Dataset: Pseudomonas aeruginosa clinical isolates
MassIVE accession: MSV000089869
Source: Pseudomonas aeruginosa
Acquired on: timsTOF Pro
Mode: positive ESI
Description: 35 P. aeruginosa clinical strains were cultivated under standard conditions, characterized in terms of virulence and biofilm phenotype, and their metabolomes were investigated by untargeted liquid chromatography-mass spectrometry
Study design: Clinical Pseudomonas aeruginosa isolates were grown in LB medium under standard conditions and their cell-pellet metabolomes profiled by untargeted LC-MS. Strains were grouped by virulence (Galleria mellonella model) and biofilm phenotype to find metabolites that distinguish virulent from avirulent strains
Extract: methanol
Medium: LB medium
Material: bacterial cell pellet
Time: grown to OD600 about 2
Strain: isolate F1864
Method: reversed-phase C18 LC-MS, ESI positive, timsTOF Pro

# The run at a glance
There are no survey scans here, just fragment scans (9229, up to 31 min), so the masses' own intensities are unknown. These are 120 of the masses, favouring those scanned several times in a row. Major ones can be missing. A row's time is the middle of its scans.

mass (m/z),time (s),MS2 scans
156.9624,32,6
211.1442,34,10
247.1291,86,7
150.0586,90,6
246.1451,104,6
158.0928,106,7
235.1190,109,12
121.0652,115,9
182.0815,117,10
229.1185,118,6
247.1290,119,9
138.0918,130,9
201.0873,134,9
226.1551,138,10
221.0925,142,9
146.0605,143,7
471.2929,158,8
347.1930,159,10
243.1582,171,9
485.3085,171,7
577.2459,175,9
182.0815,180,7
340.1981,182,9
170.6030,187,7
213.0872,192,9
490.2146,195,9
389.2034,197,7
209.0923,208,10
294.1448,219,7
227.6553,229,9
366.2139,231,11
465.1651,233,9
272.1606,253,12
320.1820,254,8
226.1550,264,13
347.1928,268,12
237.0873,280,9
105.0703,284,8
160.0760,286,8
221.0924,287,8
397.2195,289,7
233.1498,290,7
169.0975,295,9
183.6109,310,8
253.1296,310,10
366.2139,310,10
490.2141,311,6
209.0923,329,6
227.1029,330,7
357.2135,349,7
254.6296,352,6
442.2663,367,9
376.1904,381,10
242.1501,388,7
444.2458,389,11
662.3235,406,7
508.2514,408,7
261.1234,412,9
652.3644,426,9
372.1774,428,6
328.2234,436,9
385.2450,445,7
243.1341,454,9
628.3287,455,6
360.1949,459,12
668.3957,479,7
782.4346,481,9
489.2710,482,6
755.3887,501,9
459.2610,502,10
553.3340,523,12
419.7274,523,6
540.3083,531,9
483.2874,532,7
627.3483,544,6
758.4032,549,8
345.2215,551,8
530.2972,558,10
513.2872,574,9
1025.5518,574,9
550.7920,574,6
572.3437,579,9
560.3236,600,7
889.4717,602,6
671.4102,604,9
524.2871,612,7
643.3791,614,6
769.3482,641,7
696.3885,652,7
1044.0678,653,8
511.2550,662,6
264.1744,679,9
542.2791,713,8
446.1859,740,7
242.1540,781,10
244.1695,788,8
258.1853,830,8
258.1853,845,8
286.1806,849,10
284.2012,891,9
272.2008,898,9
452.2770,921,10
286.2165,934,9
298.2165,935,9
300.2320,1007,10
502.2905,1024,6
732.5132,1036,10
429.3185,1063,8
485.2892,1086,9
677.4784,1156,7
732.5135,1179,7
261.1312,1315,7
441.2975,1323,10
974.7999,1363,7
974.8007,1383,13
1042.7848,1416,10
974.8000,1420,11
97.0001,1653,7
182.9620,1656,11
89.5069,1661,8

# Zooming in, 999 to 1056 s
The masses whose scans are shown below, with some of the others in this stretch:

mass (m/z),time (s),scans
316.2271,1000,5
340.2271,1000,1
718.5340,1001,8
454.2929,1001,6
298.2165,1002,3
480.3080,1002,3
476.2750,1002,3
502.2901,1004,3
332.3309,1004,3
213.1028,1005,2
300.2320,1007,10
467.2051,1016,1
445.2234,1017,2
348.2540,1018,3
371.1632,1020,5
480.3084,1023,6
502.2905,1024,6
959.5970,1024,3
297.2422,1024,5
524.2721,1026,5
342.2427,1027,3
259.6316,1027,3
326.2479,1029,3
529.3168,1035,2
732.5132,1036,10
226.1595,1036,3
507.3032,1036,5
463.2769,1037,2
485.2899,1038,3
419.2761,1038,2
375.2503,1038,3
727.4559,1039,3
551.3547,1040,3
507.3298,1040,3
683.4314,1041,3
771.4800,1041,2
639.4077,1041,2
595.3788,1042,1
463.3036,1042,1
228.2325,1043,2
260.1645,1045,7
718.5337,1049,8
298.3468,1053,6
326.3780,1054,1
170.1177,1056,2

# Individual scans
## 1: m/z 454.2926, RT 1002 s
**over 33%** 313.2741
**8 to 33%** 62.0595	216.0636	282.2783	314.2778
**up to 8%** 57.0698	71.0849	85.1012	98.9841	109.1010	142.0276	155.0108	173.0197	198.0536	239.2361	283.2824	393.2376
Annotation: Fragments are those of a lysophosphatidylethanolamine. Mass fits LPE 16:0, C21H44NO7P, as [M+H]+.

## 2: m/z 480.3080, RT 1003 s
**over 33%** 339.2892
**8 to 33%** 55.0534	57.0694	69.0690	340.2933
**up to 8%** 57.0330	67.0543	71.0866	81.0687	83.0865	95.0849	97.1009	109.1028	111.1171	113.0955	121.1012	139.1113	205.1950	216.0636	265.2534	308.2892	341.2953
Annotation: [M+H]+ of LPE 18:1, C23H46NO7P (rule-based lipid annotation). Double-bond position and branching are not determined.

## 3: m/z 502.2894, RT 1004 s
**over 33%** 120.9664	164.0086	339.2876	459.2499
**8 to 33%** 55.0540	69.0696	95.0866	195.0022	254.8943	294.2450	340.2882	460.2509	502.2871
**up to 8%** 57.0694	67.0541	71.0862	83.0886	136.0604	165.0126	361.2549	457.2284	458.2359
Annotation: Appears at about the same time as scan 2, and together they fit one molecule, C23H46NO7P, as [M+H]+ there and [M+Na]+ here. That would make the ion C23H46NNaO7P+.

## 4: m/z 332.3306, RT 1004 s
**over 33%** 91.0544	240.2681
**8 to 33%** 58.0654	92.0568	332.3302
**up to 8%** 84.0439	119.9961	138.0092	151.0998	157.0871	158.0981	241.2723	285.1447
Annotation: [M]+ of C23H42N; probably Benzyl-dimethyl-tetradecylammonium, CCCCCCCCCCCCCC[N+](C)(C)Cc1ccccc1 or a near isomer. A better scan would help confirm this. (p = 0.89)

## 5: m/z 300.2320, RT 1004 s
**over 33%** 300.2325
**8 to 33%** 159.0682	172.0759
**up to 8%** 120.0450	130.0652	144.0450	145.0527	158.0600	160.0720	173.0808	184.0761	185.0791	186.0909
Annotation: [M+H]+ of C20H29NO; a weak lead is 2-Undecyl-4(1H)-quinolinone, CCCCCCCCCCCc1cc(=O)c2ccccc2[nH]1 or something close to it. (p = 0.58) Likely class: Quinolines and derivatives.

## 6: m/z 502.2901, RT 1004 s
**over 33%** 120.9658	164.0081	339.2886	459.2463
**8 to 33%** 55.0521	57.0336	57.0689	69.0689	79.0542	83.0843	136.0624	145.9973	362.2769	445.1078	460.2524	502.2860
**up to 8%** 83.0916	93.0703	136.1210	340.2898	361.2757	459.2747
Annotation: Comes out with scan 2, and together they fit one molecule, C23H46NO7P, as [M+H]+ there and [M+Na]+ here. So this ion is probably C23H46NNaO7P+.

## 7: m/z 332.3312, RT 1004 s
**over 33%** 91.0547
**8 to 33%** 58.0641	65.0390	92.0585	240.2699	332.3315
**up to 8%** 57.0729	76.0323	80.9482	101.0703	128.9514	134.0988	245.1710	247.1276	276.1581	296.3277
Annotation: [M]+ of C23H42N; probably Benzyl-dimethyl-tetradecylammonium, CCCCCCCCCCCCCC[N+](C)(C)Cc1ccccc1 or a near isomer. A better scan would help confirm this. (p = 0.90)

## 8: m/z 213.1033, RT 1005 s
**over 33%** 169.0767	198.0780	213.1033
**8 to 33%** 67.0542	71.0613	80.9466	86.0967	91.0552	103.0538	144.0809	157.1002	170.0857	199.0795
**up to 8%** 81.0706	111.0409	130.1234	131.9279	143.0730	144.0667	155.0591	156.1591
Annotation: Likely formula C13H12N2O ([M+H]+, ion C13H13N2O+). A better scan would help confirm this. (p = 0.77).
Candidates for C13H12N2O [M+H]+, with the chance of each: 6-Methoxyharman, COc1ccc2[nH]c3c(C)nccc3c2c1 (0.35) | Harmine, COc1ccc2c(c1)[nH]c1c(C)nccc12 (0.21) | 7-methoxy-4-methyl-9H-pyrido[3,4-b]indole, COc1ccc2c(c1)[nH]c1cncc(C)c12 (0.06) | none of these (0.38)

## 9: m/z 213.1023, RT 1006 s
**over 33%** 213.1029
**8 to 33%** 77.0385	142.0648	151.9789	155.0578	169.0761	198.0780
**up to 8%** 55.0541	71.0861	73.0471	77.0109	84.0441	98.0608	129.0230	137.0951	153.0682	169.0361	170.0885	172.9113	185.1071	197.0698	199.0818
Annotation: Likely formula C13H12N2O ([M+H]+, ion C13H13N2O+).

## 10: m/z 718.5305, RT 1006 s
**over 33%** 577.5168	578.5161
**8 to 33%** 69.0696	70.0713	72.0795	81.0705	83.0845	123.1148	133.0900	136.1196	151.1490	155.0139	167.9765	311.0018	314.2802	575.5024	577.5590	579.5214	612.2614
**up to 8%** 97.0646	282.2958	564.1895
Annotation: Best ion formula, uncertain: C39H75NO8P+. The selected precursor is its M+2 isotope peak.

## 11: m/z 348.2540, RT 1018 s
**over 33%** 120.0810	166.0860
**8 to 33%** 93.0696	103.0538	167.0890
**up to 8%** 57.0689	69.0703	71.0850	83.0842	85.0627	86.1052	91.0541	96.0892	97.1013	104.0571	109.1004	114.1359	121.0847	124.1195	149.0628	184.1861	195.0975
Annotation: C21H33NO3, [M+H]+: N-Dodecanoylphenylalanine or an isomer (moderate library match). C(c1ccccc1)C(NC(=O)CCCCCCCCCCC)C(=O)O Chain isomers are possible.

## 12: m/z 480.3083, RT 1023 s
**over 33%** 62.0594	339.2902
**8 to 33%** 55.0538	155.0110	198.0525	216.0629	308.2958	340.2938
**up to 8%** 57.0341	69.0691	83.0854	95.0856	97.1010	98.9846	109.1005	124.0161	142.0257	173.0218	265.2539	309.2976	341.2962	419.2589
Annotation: Lipid: LPE 18:1 (C23H46NO7P, [M+H]+).

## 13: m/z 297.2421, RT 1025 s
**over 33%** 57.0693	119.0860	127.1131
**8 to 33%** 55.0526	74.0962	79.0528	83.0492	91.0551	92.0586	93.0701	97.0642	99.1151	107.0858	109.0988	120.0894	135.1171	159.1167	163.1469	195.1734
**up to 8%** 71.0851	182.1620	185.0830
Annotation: Ion formula C18H33O3+; adduct and structure open. Possibly formed in the source. (p = 1.00)

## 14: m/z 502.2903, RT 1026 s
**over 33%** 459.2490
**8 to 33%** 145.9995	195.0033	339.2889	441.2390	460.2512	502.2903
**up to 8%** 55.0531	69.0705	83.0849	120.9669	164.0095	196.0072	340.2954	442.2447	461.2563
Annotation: Comes out with scan 12, and together they fit one molecule, C23H46NO7P, as [M+H]+ there and [M+Na]+ here. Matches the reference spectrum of LPE 18:1: C23H46NO7P, ion [M+Na]+.

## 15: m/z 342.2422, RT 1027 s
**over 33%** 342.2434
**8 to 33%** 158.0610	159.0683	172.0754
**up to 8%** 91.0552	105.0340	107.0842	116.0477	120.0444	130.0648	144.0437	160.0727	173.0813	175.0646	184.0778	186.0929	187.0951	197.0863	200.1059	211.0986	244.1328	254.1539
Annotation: Likely formula C22H31NO2 ([M+H]+, ion C22H32NO2+). (p = 0.90)

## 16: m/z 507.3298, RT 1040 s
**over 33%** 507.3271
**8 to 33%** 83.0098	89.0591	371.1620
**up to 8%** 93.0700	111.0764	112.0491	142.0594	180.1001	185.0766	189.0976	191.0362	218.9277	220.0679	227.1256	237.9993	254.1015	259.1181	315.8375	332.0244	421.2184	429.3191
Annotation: By mass alone: 93.0700 C7H9+, 89.0591 C4H9O2+. Possible markers: 89.0591 (polyethylene glycol unit).

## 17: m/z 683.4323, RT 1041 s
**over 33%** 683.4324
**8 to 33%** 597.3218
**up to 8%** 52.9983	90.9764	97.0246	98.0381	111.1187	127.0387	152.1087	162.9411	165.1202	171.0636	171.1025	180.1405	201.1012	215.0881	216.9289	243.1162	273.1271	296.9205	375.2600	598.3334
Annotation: By mass alone: 171.1025 C9H15O3+.

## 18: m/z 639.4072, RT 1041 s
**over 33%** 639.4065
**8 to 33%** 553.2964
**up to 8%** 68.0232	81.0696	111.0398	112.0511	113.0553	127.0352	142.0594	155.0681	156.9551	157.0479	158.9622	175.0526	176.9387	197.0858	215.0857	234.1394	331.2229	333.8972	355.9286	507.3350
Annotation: Best ion formula, uncertain: C33H60NaO10+. A better scan would help confirm this.

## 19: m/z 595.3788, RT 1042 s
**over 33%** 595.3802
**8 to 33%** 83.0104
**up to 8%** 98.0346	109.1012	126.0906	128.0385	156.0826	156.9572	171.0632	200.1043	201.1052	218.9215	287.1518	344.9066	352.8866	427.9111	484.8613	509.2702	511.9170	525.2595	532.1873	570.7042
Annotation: By mass alone: 109.1012 C8H13+, 98.0346 C3H4N3O+.

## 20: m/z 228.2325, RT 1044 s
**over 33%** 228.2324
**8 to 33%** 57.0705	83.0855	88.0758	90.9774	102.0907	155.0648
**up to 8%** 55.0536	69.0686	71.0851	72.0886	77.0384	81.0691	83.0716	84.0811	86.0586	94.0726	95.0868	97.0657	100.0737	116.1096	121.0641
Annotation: [M+H]+ of C14H29NO; a weak lead is Tetradecanamide, CCCCCCCCCCCCCC(N)=O or something close to it.

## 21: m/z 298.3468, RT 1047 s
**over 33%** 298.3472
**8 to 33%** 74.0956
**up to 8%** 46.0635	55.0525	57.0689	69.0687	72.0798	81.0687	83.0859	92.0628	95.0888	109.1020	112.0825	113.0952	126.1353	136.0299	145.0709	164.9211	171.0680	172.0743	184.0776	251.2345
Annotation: Ion formula C20H44N+; adduct and structure open.

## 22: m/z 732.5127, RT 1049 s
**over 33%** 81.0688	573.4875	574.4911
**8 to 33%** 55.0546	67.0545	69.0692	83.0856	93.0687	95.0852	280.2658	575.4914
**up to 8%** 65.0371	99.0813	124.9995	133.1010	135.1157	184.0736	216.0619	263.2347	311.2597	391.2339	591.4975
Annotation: By mass alone: 95.0852 C7H11+, 83.0856 C6H11+, 69.0692 C5H9+, 67.0545 C5H7+, 55.0546 C4H7+.

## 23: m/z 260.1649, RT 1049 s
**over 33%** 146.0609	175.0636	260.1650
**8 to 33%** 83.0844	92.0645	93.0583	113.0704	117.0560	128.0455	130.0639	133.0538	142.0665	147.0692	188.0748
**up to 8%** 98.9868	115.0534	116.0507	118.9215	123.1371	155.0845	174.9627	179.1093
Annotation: Tentatively 2-heptyl-3-hydroxy-4(1H)-Quinolone, CCCCCCCc1nc2ccccc2c(O)c1O (C16H21NO2, [M+H]+).

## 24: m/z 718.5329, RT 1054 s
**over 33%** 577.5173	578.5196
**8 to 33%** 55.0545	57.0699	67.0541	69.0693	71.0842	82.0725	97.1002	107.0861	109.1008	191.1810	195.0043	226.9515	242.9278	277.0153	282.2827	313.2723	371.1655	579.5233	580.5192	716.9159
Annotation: By mass alone: 109.1008 C8H13+, 107.0861 C8H11+, 69.0693 C5H9+, 67.0541 C5H7+, 57.0699 C4H9+.

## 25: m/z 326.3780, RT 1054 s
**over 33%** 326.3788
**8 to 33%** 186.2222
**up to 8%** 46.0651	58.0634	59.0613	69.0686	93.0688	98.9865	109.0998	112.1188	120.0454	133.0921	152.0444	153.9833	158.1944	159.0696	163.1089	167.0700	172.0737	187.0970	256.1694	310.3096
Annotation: Ion formula C22H48N+; adduct and structure open.

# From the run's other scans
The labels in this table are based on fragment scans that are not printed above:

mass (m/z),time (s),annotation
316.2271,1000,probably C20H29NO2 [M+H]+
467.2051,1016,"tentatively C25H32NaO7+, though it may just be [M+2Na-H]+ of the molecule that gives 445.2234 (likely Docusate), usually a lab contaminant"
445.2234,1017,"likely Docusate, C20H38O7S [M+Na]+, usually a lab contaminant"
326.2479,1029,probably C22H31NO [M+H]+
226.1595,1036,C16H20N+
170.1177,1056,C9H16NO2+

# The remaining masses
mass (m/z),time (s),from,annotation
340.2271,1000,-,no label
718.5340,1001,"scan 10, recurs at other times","perhaps an isotope peak of C39H75NO8P+ (perhaps background, or a peak's tail)"
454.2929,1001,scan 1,"LPE 16:0, C21H44NO7P [M+H]+"
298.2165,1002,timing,probably [M+H-H2O]+ of the molecule that gives 316.2271 (C20H29NO2)
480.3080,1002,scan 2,"LPE 18:1, C23H46NO7P [M+H]+"
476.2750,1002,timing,probably [M+Na]+ of the molecule that gives 454.2929 (LPE 16:0)
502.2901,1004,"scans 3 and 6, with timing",probably [M+Na]+ of the molecule that gives 480.3080 (LPE 18:1)
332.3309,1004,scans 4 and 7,"likely Benzyl-dimethyl-tetradecylammonium or an isomer, C23H42N [M]+, usually a lab contaminant"
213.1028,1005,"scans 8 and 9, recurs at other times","probably C13H12N2O [M+H]+ (perhaps background, or a peak's tail)"
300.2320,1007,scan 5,"tentatively 2-Undecyl-4(1H)-quinolinone or an isomer, C20H29NO [M+H]+"
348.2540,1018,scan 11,"tentatively N-Dodecanoylphenylalanine or an isomer, C21H33NO3 [M+H]+"
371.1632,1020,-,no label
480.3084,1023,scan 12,"LPE 18:1, C23H46NO7P [M+H]+"
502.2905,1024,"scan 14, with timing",probably [M+Na]+ of the molecule that gives 480.3084 (LPE 18:1)
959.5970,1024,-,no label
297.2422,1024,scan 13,C18H33O3+
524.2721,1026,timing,probably [M+2Na-H]+ of the molecule that gives 480.3084 (LPE 18:1)
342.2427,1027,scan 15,probably C22H31NO2 [M+H]+
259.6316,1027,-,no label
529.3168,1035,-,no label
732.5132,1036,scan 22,no label
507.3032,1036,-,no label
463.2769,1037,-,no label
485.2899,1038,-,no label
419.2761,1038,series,"likely a PEG-type polymer or detergent, one of a series 44.026 Da apart in neutral mass"
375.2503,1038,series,"likely a PEG-type polymer or detergent, one of a series 44.026 Da apart in neutral mass"
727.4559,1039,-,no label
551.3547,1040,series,"likely a PEG-type polymer or detergent, one of a series 44.026 Da apart in neutral mass"
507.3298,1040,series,"likely a PEG-type polymer or detergent, one of a series 44.026 Da apart in neutral mass"
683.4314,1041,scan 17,no label
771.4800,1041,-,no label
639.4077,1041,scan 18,tentatively C33H60NaO10+
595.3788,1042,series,"likely a PEG-type polymer or detergent, one of a series 44.026 Da apart in neutral mass"
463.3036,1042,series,"likely a PEG-type polymer or detergent, one of a series 44.026 Da apart in neutral mass"
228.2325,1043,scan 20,"tentatively Tetradecanamide or an isomer, C14H29NO [M+H]+, usually a lab contaminant"
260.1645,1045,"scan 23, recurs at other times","tentatively 2-heptyl-3-hydroxy-4(1H)-Quinolone, C16H21NO2 [M+H]+ (perhaps background, or a peak's tail)"
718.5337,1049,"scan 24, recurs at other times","no label (perhaps background, or a peak's tail)"
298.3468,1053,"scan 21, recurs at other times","probably C20H44N+ (perhaps background, or a peak's tail)"
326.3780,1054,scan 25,probably C22H48N+

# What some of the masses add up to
- At 1000 s, 2 masses probably come from one molecule, C20H29NO2: 316.2271 [M+H]+ and 298.2165 [M+H-H2O]+.
- At 1001 s, 2 masses probably come from one molecule, LPE 16:0 (C21H44NO7P): 454.2929 [M+H]+ and 476.2750 [M+Na]+.
- At 1002 s, 2 masses probably come from one molecule, LPE 18:1 (C23H46NO7P): 480.3080 [M+H]+ and 502.2901 [M+Na]+.
- At 1023 s, 3 masses probably come from one molecule, LPE 18:1 (C23H46NO7P): 480.3084 [M+H]+, 502.2905 [M+Na]+ and 524.2721 [M+2Na-H]+.